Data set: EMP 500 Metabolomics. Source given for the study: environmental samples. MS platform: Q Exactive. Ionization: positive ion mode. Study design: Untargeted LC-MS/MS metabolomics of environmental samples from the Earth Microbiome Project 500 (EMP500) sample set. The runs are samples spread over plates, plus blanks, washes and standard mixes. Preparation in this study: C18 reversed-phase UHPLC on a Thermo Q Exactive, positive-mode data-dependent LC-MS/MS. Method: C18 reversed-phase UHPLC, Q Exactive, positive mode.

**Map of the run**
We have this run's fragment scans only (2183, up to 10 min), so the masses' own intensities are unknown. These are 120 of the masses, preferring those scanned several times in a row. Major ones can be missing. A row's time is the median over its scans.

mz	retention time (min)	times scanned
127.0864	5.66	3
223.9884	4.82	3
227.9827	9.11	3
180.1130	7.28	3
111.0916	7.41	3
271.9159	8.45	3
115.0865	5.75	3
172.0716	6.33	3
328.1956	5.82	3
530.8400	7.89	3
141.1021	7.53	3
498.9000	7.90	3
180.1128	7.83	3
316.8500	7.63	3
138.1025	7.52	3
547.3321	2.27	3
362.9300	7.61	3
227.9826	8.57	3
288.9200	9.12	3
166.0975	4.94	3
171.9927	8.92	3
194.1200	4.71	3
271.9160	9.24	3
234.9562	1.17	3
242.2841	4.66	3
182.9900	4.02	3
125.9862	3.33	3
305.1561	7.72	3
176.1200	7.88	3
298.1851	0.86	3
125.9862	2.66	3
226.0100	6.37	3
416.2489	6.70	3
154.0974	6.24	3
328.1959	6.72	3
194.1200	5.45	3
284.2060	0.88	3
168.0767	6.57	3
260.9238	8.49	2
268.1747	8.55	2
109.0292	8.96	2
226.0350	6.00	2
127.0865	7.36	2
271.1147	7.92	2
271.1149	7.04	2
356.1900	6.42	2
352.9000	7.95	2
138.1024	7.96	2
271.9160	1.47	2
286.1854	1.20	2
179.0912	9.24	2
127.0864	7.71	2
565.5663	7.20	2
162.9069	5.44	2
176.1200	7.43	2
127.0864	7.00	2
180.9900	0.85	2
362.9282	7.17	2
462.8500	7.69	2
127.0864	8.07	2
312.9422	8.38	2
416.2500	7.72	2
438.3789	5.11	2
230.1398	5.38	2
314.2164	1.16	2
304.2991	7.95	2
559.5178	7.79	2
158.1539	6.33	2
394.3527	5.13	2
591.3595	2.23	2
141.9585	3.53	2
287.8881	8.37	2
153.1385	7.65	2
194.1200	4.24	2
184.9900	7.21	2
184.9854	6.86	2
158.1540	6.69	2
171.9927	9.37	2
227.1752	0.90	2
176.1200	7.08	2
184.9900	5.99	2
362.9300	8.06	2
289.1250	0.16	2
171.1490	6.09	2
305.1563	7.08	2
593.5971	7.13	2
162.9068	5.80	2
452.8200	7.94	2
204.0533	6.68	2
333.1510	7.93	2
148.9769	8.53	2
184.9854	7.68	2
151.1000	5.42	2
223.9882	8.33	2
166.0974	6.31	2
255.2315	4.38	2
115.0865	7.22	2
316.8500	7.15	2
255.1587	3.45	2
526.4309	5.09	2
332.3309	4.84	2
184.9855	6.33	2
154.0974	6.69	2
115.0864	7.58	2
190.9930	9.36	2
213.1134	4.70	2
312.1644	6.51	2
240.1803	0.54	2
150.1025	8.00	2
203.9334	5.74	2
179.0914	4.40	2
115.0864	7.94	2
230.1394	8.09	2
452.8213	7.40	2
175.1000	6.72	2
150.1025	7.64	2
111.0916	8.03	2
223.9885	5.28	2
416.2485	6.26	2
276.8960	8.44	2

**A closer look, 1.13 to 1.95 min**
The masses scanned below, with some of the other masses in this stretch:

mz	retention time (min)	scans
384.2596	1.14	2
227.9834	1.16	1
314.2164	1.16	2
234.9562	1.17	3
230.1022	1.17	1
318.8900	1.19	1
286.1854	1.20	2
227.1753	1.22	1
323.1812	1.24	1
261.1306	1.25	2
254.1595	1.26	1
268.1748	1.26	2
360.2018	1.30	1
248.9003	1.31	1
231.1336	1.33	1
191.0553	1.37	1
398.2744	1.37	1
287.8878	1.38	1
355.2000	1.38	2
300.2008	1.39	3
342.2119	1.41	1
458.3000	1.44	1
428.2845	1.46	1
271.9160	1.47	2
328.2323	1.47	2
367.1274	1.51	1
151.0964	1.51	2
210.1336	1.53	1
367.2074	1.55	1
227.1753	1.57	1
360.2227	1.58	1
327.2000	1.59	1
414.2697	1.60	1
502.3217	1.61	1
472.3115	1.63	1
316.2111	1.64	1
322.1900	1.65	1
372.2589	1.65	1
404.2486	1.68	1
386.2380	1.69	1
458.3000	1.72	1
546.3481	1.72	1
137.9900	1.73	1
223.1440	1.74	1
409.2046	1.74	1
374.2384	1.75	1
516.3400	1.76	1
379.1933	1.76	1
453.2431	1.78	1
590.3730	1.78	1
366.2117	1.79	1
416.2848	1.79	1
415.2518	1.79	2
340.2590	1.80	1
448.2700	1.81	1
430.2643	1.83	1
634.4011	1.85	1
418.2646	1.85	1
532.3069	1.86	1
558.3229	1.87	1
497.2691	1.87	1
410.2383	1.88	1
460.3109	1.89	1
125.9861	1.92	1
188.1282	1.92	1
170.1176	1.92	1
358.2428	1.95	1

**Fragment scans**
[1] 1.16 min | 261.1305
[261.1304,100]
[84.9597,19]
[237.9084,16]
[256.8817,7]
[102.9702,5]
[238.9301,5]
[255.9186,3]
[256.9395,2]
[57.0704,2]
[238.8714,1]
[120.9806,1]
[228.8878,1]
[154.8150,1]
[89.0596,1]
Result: Ion formula C10H22NaO6+; adduct and structure open. This ion alone may not settle the call.

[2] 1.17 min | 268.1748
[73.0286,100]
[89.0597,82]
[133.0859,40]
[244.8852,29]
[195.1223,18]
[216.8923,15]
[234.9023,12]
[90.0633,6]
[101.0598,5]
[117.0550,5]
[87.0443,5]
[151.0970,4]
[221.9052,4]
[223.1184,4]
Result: C11H26NO6+; most likely C11H22O6 as [M+NH4]+. No structure assigned.
Chance of each structure for C11H22O6 [M+NH4]+:
CCOCCOCCOCCOCCOC=O (in silico) (0.10)
3-[2-[2-[2-(2-hydroxyethoxy)ethoxy]ethoxy]ethoxy]propanal, O=CCCOCCOCCOCCOCCO (0.09)
2-[2-[2-[2-(oxiran-2-ylmethoxy)ethoxy]ethoxy]ethoxy]ethanol, OCCOCCOCCOCCOCC1CO1 (0.04)
not listed (0.77)
Annotated peaks:
195.1223 C8H19O5+ (loss of C3H7NO)
151.0970 C6H15O4+ (loss of C5H11NO2)
117.0550 C5H9O3+
101.0598 C5H9O2+
89.0597 C4H9O2+ (loss of C7H17NO4)
87.0443 C4H7O2+
73.0286 C3H5O2+

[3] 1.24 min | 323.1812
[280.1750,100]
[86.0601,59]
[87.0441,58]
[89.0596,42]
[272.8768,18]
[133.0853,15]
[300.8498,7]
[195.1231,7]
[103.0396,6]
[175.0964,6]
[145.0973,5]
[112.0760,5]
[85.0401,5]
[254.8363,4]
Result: Mass differences fit HNCO to 280.1750. Candidate ion formulas, none certain: C13H27N2O7+, score 0.65. Under C13H27N2O7+: fragments: 280.1750 C12H26NO6+, 195.1231 C8H19O5+, 175.0964 C8H15O4+, 145.0973 C6H13N2O2+, 112.0760 C6H10NO+, 103.0396 C4H7O3+, 89.0596 C4H9O2+, 87.0441 C4H7O2+, 86.0601 C4H8NO+, 85.0401 C3H5N2O+.

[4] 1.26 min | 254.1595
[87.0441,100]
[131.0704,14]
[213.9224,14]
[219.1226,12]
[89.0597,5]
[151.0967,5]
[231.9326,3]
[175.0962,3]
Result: C10H24NO6+; most likely C10H20O6 as [M+NH4]+. No structure assigned.
Chance of each structure for C10H20O6 [M+NH4]+:
O=CCOCCOCCOCCOCCO (0.15)
2-[2-[2-(2-hydroxyethoxy)ethoxy]ethoxy]ethyl acetate, CC(=O)OCCOCCOCCOCCO (in silico) (0.03)
not listed (0.82)
Annotated peaks:
219.1226 C10H19O5+ (loss of H2O + NH3)
151.0967 C6H15O4+ (loss of C4H9NO2)
131.0704 C6H11O3+
89.0597 C4H9O2+ (loss of C6H15NO4)
87.0441 C4H7O2+

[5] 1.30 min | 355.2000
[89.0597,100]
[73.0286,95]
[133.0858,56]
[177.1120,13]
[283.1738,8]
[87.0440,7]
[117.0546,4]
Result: By mass alone: 89.0597 C4H9O2+, 87.0440 C4H7O2+, 73.0286 C3H5O2+.

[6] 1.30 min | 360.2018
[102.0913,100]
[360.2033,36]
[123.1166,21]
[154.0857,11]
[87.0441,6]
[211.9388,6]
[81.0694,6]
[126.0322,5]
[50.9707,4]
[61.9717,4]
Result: C17H30NO7+; most likely C17H29NO7 as [M+H]+. No structure assigned.
Chance of each structure for C17H29NO7 [M+H]+:
CC1(C)CC(OC(=O)CC(CC(=O)O)C(=O)O)CC(C)(C)N1CCO (in silico) (0.13)
not listed (0.87)
Annotated peaks:
360.2033 C17H30NO7+ precursor
154.0857 C8H12NO2+
123.1166 C9H15+
102.0913 C5H12NO+
87.0441 C4H7O2+
81.0694 C6H9+

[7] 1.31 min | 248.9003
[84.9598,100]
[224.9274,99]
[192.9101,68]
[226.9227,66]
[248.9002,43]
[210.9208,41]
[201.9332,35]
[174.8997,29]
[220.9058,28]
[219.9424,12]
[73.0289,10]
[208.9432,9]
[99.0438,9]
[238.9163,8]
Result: Reads as inorganic or metal-containing ion.

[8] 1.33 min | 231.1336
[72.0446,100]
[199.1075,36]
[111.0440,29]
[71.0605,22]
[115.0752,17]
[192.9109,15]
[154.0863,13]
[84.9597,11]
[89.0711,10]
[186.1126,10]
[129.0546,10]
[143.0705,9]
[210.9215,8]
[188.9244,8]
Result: C10H19N2O4+; most likely C10H18N2O4 as [M+H]+. No structure assigned.
Annotated peaks:
199.1075 C9H15N2O3+ (loss of CH4O)
186.1126 C9H16NO3+ (loss of CH3NO)
154.0863 C8H12NO2+ (loss of C2H7NO2)
143.0705 C7H11O3+ (loss of C3H8N2O)
129.0546 C6H9O3+ (loss of C4H10N2O)
115.0752 C6H11O2+ (loss of C4H8N2O2)
111.0440 C6H7O2+ (loss of C4H12N2O2)
89.0711 C3H9N2O+ (loss of C7H10O3)
72.0446 C3H6NO+ (loss of C7H13NO3)
71.0605 C3H7N2+ (loss of C7H12O4)

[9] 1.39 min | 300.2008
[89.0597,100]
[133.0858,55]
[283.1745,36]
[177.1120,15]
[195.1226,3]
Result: Best structure, with high confidence: Hexaethylene glycol, OCCOCCOCCOCCOCCOCCO (C12H26O7, [M+NH4]+). Class: Organooxygen compounds.
Chance of each structure for C12H26O7 [M+NH4]+:
Hexaethylene glycol, OCCOCCOCCOCCOCCOCCO (0.95)
not listed (0.05)
Annotated peaks:
283.1745 C12H27O7+ (loss of NH3)
89.0597 C4H9O2+ (piece *CCOCCO)

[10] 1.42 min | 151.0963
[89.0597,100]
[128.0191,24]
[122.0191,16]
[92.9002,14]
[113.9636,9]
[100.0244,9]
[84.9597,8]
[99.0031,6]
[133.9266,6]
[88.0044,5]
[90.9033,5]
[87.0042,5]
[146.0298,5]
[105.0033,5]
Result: C6H15O4+; most likely C6H14O4 as [M+H]+. No structure assigned.
Chance of each structure for C6H14O4 [M+H]+:
Triethylene glycol, OCCOCCOCCO (0.55)
not listed (0.45)
Annotated peaks:
89.0597 C4H9O2+ (loss of C2H6O2)

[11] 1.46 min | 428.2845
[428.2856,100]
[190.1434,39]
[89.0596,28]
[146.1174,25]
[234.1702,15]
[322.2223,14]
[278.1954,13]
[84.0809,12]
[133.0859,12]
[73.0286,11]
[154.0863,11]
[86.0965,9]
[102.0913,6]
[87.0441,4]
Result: Candidate ion formulas, none certain: C19H42NO9+, score 0.52. Under C19H42NO9+: assigned product ions: 322.2223 C15H32NO6+, 278.1954 C13H28NO5+, 234.1702 C11H24NO4+, 190.1434 C9H20NO3+, 154.0863 C8H12NO2+, 89.0596 C4H9O2+, 87.0441 C4H7O2+, 73.0286 C3H5O2+.

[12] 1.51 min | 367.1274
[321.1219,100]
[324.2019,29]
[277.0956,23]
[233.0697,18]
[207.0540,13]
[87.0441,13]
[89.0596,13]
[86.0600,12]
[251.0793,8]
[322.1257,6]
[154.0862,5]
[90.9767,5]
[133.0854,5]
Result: Mass differences fit CH2O2 to 321.1219. Candidate ion formulas, none certain: C20H19N2O5+, score 0.72. If right, neutral C20H18N2O5, [M+H]+. Under C20H19N2O5+: assigned product ions: 321.1219 C19H17N2O3+, 277.0956 C17H13N2O2+, 233.0697 C15H9N2O+, 207.0540 C13H7N2O+, 154.0862 C8H12NO2+, 87.0441 C4H7O2+, 86.0600 C4H8NO+.

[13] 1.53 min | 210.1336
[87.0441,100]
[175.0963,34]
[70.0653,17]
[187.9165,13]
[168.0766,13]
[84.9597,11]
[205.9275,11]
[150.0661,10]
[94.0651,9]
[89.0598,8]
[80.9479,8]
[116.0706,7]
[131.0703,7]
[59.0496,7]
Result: C8H20NO5+; most likely C8H16O5 as [M+NH4]+. No structure assigned.
Chance of each structure for C8H16O5 [M+NH4]+:
2-[2-[2-(2-hydroxyethoxy)ethoxy]ethoxy]acetaldehyde, O=CCOCCOCCOCCO (0.09)
2-(2-hydroxyethoxy)ethyl 4-hydroxybutanoate, O=C(CCCO)OCCOCCO (0.09)
not listed (0.82)
Annotated peaks:
175.0963 C8H15O4+ (loss of H2O + NH3)
131.0703 C6H11O3+
89.0598 C4H9O2+ (loss of C4H11NO3)
87.0441 C4H7O2+
59.0496 C3H7O+ (loss of C5H13NO4)

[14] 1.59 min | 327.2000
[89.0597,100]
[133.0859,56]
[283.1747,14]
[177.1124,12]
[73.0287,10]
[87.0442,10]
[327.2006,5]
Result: Ion formula C14H31O8+; adduct and structure open. Class: Organooxygen compounds.
Annotated peaks:
327.2006 C14H31O8+ precursor
283.1747 C12H27O7+ (loss of C2H4O)
177.1124 C8H17O4+ (loss of C6H14O4)
89.0597 C4H9O2+
87.0442 C4H7O2+
73.0287 C3H5O2+

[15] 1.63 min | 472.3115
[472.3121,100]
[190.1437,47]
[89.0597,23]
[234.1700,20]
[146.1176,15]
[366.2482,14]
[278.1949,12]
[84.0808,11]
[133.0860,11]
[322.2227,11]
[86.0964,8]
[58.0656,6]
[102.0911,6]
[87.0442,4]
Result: C21H46NO10+; most likely C21H45NO10 as [M+H]+. No structure assigned. Class: Organooxygen compounds.
Chance of each structure for C21H45NO10 [M+H]+:
CN(CCOCCOCCO)CCOCCOCCOCCOCCOCCOCCO (0.08)
CN(CCOCCOCCOCCO)CCOCCOCCOCCOCCOCCO (0.07)
CN(CCOCCOCCOCCOCCO)CCOCCOCCOCCOCCO (0.07)
not listed (0.78)
Annotated peaks:
472.3121 C21H46NO10+ precursor
366.2482 C17H36NO7+ (loss of C4H10O3)
322.2227 C15H32NO6+ (loss of C6H14O4)
278.1949 C13H28NO5+ (loss of C8H18O5)
234.1700 C11H24NO4+
190.1437 C9H20NO3+
146.1176 C7H16NO2+
102.0911 C5H12NO+
89.0597 C4H9O2+
87.0442 C4H7O2+
86.0964 C5H12N+
84.0808 C5H10N+
58.0656 C3H8N+

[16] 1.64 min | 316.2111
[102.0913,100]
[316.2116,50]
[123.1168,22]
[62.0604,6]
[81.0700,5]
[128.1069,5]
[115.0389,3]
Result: C16H30NO5+; most likely C16H29NO5 as [M+H]+. No structure assigned. Class: Fatty Acyls.
Chance of each structure for C16H29NO5 [M+H]+:
COC(=O)CCC(=O)OCCN1C(C)(C)CC(O)CC1(C)C (0.11)
CC1(C)CC(OC(=O)CCCC(=O)O)CC(C)(C)N1CCO (in silico) (0.03)
COC(=O)CCC(=O)OC1CC(C)(C)N(CCO)C(C)(C)C1 (in silico) (0.03)
not listed (0.83)
Annotated peaks:
316.2116 C16H30NO5+ precursor
128.1069 C7H14NO+ (loss of C9H16O4)
123.1168 C9H15+ (loss of C7H15NO5)
102.0913 C5H12NO+
81.0700 C6H9+
62.0604 C2H8NO+

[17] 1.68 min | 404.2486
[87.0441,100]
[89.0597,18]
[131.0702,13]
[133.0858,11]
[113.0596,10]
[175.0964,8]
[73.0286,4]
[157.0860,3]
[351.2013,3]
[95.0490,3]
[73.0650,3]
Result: Ion formula C16H38NO10+; adduct and structure open. This ion alone may not settle the call.
Annotated peaks:
175.0964 C8H15O4+
131.0702 C6H11O3+
113.0596 C6H9O2+
89.0597 C4H9O2+
87.0441 C4H7O2+

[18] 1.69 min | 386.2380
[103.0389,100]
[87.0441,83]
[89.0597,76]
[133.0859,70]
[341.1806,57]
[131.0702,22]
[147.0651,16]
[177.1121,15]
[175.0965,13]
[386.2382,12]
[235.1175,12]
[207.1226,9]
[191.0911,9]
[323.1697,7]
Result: C16H36NO9+; most likely C16H32O9 as [M+NH4]+. No structure assigned.
Chance of each structure for C16H32O9 [M+NH4]+:
CCOC(=O)COCCOCCOCCOCCOCCOCCO (0.16)
not listed (0.84)
Annotated peaks:
386.2382 C16H36NO9+ precursor
341.1806 C14H29O9+ (loss of C2H7N)
323.1697 C14H27O8+
207.1226 C9H19O5+ (loss of C7H17NO4)
191.0911 C8H15O5+
177.1121 C8H17O4+
175.0965 C8H15O4+
147.0651 C6H11O4+
131.0702 C6H11O3+
103.0389 C4H7O3+
89.0597 C4H9O2+
87.0441 C4H7O2+

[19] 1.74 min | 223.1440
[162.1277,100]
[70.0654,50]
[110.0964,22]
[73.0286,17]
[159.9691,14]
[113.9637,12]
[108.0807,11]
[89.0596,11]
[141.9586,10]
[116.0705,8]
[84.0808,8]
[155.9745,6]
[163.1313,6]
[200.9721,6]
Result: Tentative composition C12H19N2O2+.
Annotated peaks:
162.1277 C11H16N+ (loss of CH3NO2)
116.0705 C5H10NO2+ (loss of C7H9N)
110.0964 C7H12N+ (loss of C5H7NO2)
108.0807 C7H10N+ (loss of C5H9NO2)
84.0808 C5H10N+ (loss of C7H9NO2)
73.0286 C3H5O2+ (loss of C9H14N2)
70.0654 C4H8N+ (loss of C8H11NO2)

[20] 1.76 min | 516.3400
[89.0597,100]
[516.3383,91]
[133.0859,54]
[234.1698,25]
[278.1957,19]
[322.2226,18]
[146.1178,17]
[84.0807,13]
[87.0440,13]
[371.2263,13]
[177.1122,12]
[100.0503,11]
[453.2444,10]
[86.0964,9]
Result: By mass alone: 89.0597 C4H9O2+, 87.0440 C4H7O2+, 86.0964 C5H12N+, 84.0807 C5H10N+.

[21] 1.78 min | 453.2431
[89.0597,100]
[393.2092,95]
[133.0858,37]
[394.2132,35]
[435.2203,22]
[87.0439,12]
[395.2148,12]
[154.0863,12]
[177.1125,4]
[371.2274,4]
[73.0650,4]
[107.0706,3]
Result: By mass alone: 89.0597 C4H9O2+, 87.0439 C4H7O2+.

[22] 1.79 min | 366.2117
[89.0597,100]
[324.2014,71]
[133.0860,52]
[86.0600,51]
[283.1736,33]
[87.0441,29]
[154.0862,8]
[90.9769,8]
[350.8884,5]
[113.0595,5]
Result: Tentative composition C14H33NNaO8+. This ion alone may not settle the call.
Annotated peaks:
324.2014 C14H30NO7+
283.1736 C12H27O7+ (loss of C2H6NNaO)
154.0862 C8H12NO2+
113.0595 C6H9O2+
89.0597 C4H9O2+
87.0441 C4H7O2+
86.0600 C4H8NO+

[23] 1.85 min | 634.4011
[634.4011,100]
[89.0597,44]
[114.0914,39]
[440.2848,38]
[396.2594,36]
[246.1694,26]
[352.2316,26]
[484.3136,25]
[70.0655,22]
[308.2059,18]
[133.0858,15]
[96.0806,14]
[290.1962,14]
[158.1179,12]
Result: Tentative composition C28H60NO14+.
Annotated peaks:
634.4011 C28H60NO14+ precursor
484.3136 C22H46NO10+ (loss of C6H14O4)
440.2848 C20H42NO9+ (loss of C8H18O5)
396.2594 C18H38NO8+
352.2316 C16H34NO7+
308.2059 C14H30NO6+
290.1962 C14H28NO5+
246.1694 C12H24NO4+
158.1179 C8H16NO2+
114.0914 C6H12NO+
96.0806 C6H10N+
89.0597 C4H9O2+
70.0655 C4H8N+

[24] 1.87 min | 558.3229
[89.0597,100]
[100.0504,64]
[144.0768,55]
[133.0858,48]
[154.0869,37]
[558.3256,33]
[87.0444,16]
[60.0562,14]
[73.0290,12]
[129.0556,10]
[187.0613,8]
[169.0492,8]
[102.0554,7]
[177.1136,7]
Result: By mass alone: 154.0869 C8H12NO2+, 102.0554 C4H8NO2+, 89.0597 C4H9O2+, 87.0444 C4H7O2+, 73.0290 C3H5O2+.

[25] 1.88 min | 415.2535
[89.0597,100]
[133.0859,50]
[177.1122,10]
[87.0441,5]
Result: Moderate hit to Nonaethylene glycol, OCCOCCOCCOCCOCCOCCOCCOCCOCCO; C18H38O10 as [M+H]+. The formula is firmer than the structure. Belongs to Organic oxygen compounds / Organooxygen compounds.
Annotated peaks:
177.1122 C8H17O4+
89.0597 C4H9O2+
87.0441 C4H7O2+

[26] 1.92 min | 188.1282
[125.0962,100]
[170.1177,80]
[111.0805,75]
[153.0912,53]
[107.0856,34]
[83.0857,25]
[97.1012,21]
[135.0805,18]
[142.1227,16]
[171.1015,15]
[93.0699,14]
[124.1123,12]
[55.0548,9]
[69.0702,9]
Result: Ion formula C9H18NO3+; adduct and structure open. Class: Fatty Acyls.
Annotated peaks:
171.1015 C9H15O3+ (loss of NH3)
170.1177 C9H16NO2+ (loss of H2O)
153.0912 C9H13O2+ (loss of H2O + NH3)
142.1227 C8H16NO+ (loss of CH2O2)
135.0805 C9H11O+ (loss of 2 H2O + NH3)
125.0962 C8H13O+ (loss of CH5NO2)
124.1123 C8H14N+ (loss of CH2O2 + H2O)
111.0805 C7H11O+ (loss of C2H7NO2)
107.0856 C8H11+
97.1012 C7H13+ (loss of C2H5NO3)
93.0699 C7H9+
83.0857 C6H11+ (loss of C3H7NO3)
69.0702 C5H9+ (loss of C4H9NO3)
55.0548 C4H7+ (loss of C5H11NO3)

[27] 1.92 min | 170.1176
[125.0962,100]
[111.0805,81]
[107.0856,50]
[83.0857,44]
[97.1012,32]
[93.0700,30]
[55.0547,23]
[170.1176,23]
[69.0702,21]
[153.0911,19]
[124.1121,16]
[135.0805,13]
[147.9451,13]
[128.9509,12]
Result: Ion formula C9H16NO2+; adduct and structure open.
Annotated peaks:
170.1176 C9H16NO2+ precursor
153.0911 C9H13O2+ (loss of NH3)
135.0805 C9H11O+ (loss of H2O + NH3)
125.0962 C8H13O+ (loss of CH3NO)
124.1121 C8H14N+ (loss of CH2O2)
111.0805 C7H11O+ (loss of C2H5NO)
107.0856 C8H11+ (loss of CH5NO2)
97.1012 C7H13+ (loss of C2H3NO2)
93.0700 C7H9+ (loss of C2H7NO2)
83.0857 C6H11+ (loss of C3H5NO2)
69.0702 C5H9+ (loss of C4H7NO2)
55.0547 C4H7+ (loss of C5H9NO2)

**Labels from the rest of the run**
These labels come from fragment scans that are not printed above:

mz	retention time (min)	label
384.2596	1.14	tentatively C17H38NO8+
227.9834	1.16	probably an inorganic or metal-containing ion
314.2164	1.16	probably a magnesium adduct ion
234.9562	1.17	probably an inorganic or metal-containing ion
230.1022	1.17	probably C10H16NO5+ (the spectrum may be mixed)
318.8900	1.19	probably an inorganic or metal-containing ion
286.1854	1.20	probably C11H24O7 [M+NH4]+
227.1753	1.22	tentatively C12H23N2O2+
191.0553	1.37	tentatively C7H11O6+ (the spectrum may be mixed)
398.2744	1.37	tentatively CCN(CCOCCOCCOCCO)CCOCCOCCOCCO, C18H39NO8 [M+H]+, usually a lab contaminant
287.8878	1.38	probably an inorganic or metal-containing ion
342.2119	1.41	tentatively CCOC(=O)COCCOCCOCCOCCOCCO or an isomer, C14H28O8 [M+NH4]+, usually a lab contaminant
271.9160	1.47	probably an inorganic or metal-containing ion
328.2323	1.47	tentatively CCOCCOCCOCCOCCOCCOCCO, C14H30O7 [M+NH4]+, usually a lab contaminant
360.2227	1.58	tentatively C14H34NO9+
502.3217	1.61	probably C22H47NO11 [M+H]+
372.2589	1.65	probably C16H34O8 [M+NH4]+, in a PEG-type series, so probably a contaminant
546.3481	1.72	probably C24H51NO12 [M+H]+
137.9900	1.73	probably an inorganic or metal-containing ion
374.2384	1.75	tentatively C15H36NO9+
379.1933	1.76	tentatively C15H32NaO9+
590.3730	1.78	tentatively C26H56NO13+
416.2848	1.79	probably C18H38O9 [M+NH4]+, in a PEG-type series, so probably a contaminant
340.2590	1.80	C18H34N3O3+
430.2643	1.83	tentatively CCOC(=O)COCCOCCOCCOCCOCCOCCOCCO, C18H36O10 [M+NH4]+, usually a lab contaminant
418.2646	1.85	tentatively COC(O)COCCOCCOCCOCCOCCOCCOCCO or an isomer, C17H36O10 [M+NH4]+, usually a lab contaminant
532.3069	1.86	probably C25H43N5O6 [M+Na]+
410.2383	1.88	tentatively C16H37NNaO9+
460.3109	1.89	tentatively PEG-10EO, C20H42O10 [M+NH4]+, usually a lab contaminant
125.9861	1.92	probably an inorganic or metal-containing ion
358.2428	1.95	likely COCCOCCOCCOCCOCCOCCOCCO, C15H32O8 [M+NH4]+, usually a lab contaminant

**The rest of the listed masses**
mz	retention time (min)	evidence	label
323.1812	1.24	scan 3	unknown
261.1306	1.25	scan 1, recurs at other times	probably C10H22NaO6+ (perhaps background, or a peak's tail)
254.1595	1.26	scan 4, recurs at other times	probably C10H20O6 [M+NH4]+ (perhaps background, or a peak's tail)
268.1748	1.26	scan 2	probably C11H22O6 [M+NH4]+
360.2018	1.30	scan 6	probably C17H29NO7 [M+H]+
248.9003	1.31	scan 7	probably an inorganic or metal-containing ion
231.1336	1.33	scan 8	probably C10H18N2O4 [M+H]+
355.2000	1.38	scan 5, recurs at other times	unknown (perhaps background, or a peak's tail)
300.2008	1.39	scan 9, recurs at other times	Hexaethylene glycol, C12H26O7 [M+NH4]+, usually a lab contaminant (perhaps background, or a peak's tail)
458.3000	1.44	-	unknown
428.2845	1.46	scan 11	unknown
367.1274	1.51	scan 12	unknown
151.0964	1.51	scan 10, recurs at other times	probably C6H14O4 [M+H]+ (perhaps background, or a peak's tail)
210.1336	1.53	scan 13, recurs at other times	probably C8H16O5 [M+NH4]+ (perhaps background, or a peak's tail)
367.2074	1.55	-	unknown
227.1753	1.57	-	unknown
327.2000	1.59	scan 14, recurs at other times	C14H31O8+ (perhaps background, or a peak's tail)
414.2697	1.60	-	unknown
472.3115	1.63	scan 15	probably C21H45NO10 [M+H]+
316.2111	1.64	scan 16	probably C16H29NO5 [M+H]+
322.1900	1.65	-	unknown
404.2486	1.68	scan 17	probably C16H38NO10+
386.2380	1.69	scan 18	probably C16H32O9 [M+NH4]+
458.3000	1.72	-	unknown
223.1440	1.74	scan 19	tentatively C12H19N2O2+
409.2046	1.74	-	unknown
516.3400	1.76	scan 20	unknown
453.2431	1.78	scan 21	unknown
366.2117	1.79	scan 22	tentatively C14H33NNaO8+
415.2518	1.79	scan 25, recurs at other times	tentatively Nonaethylene glycol or an isomer, C18H38O10 [M+H]+, usually a lab contaminant (perhaps background, or a peak's tail)
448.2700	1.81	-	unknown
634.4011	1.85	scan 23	tentatively C28H60NO14+
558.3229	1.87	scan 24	unknown
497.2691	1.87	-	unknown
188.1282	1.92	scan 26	C9H18NO3+
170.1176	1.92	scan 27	C9H16NO2+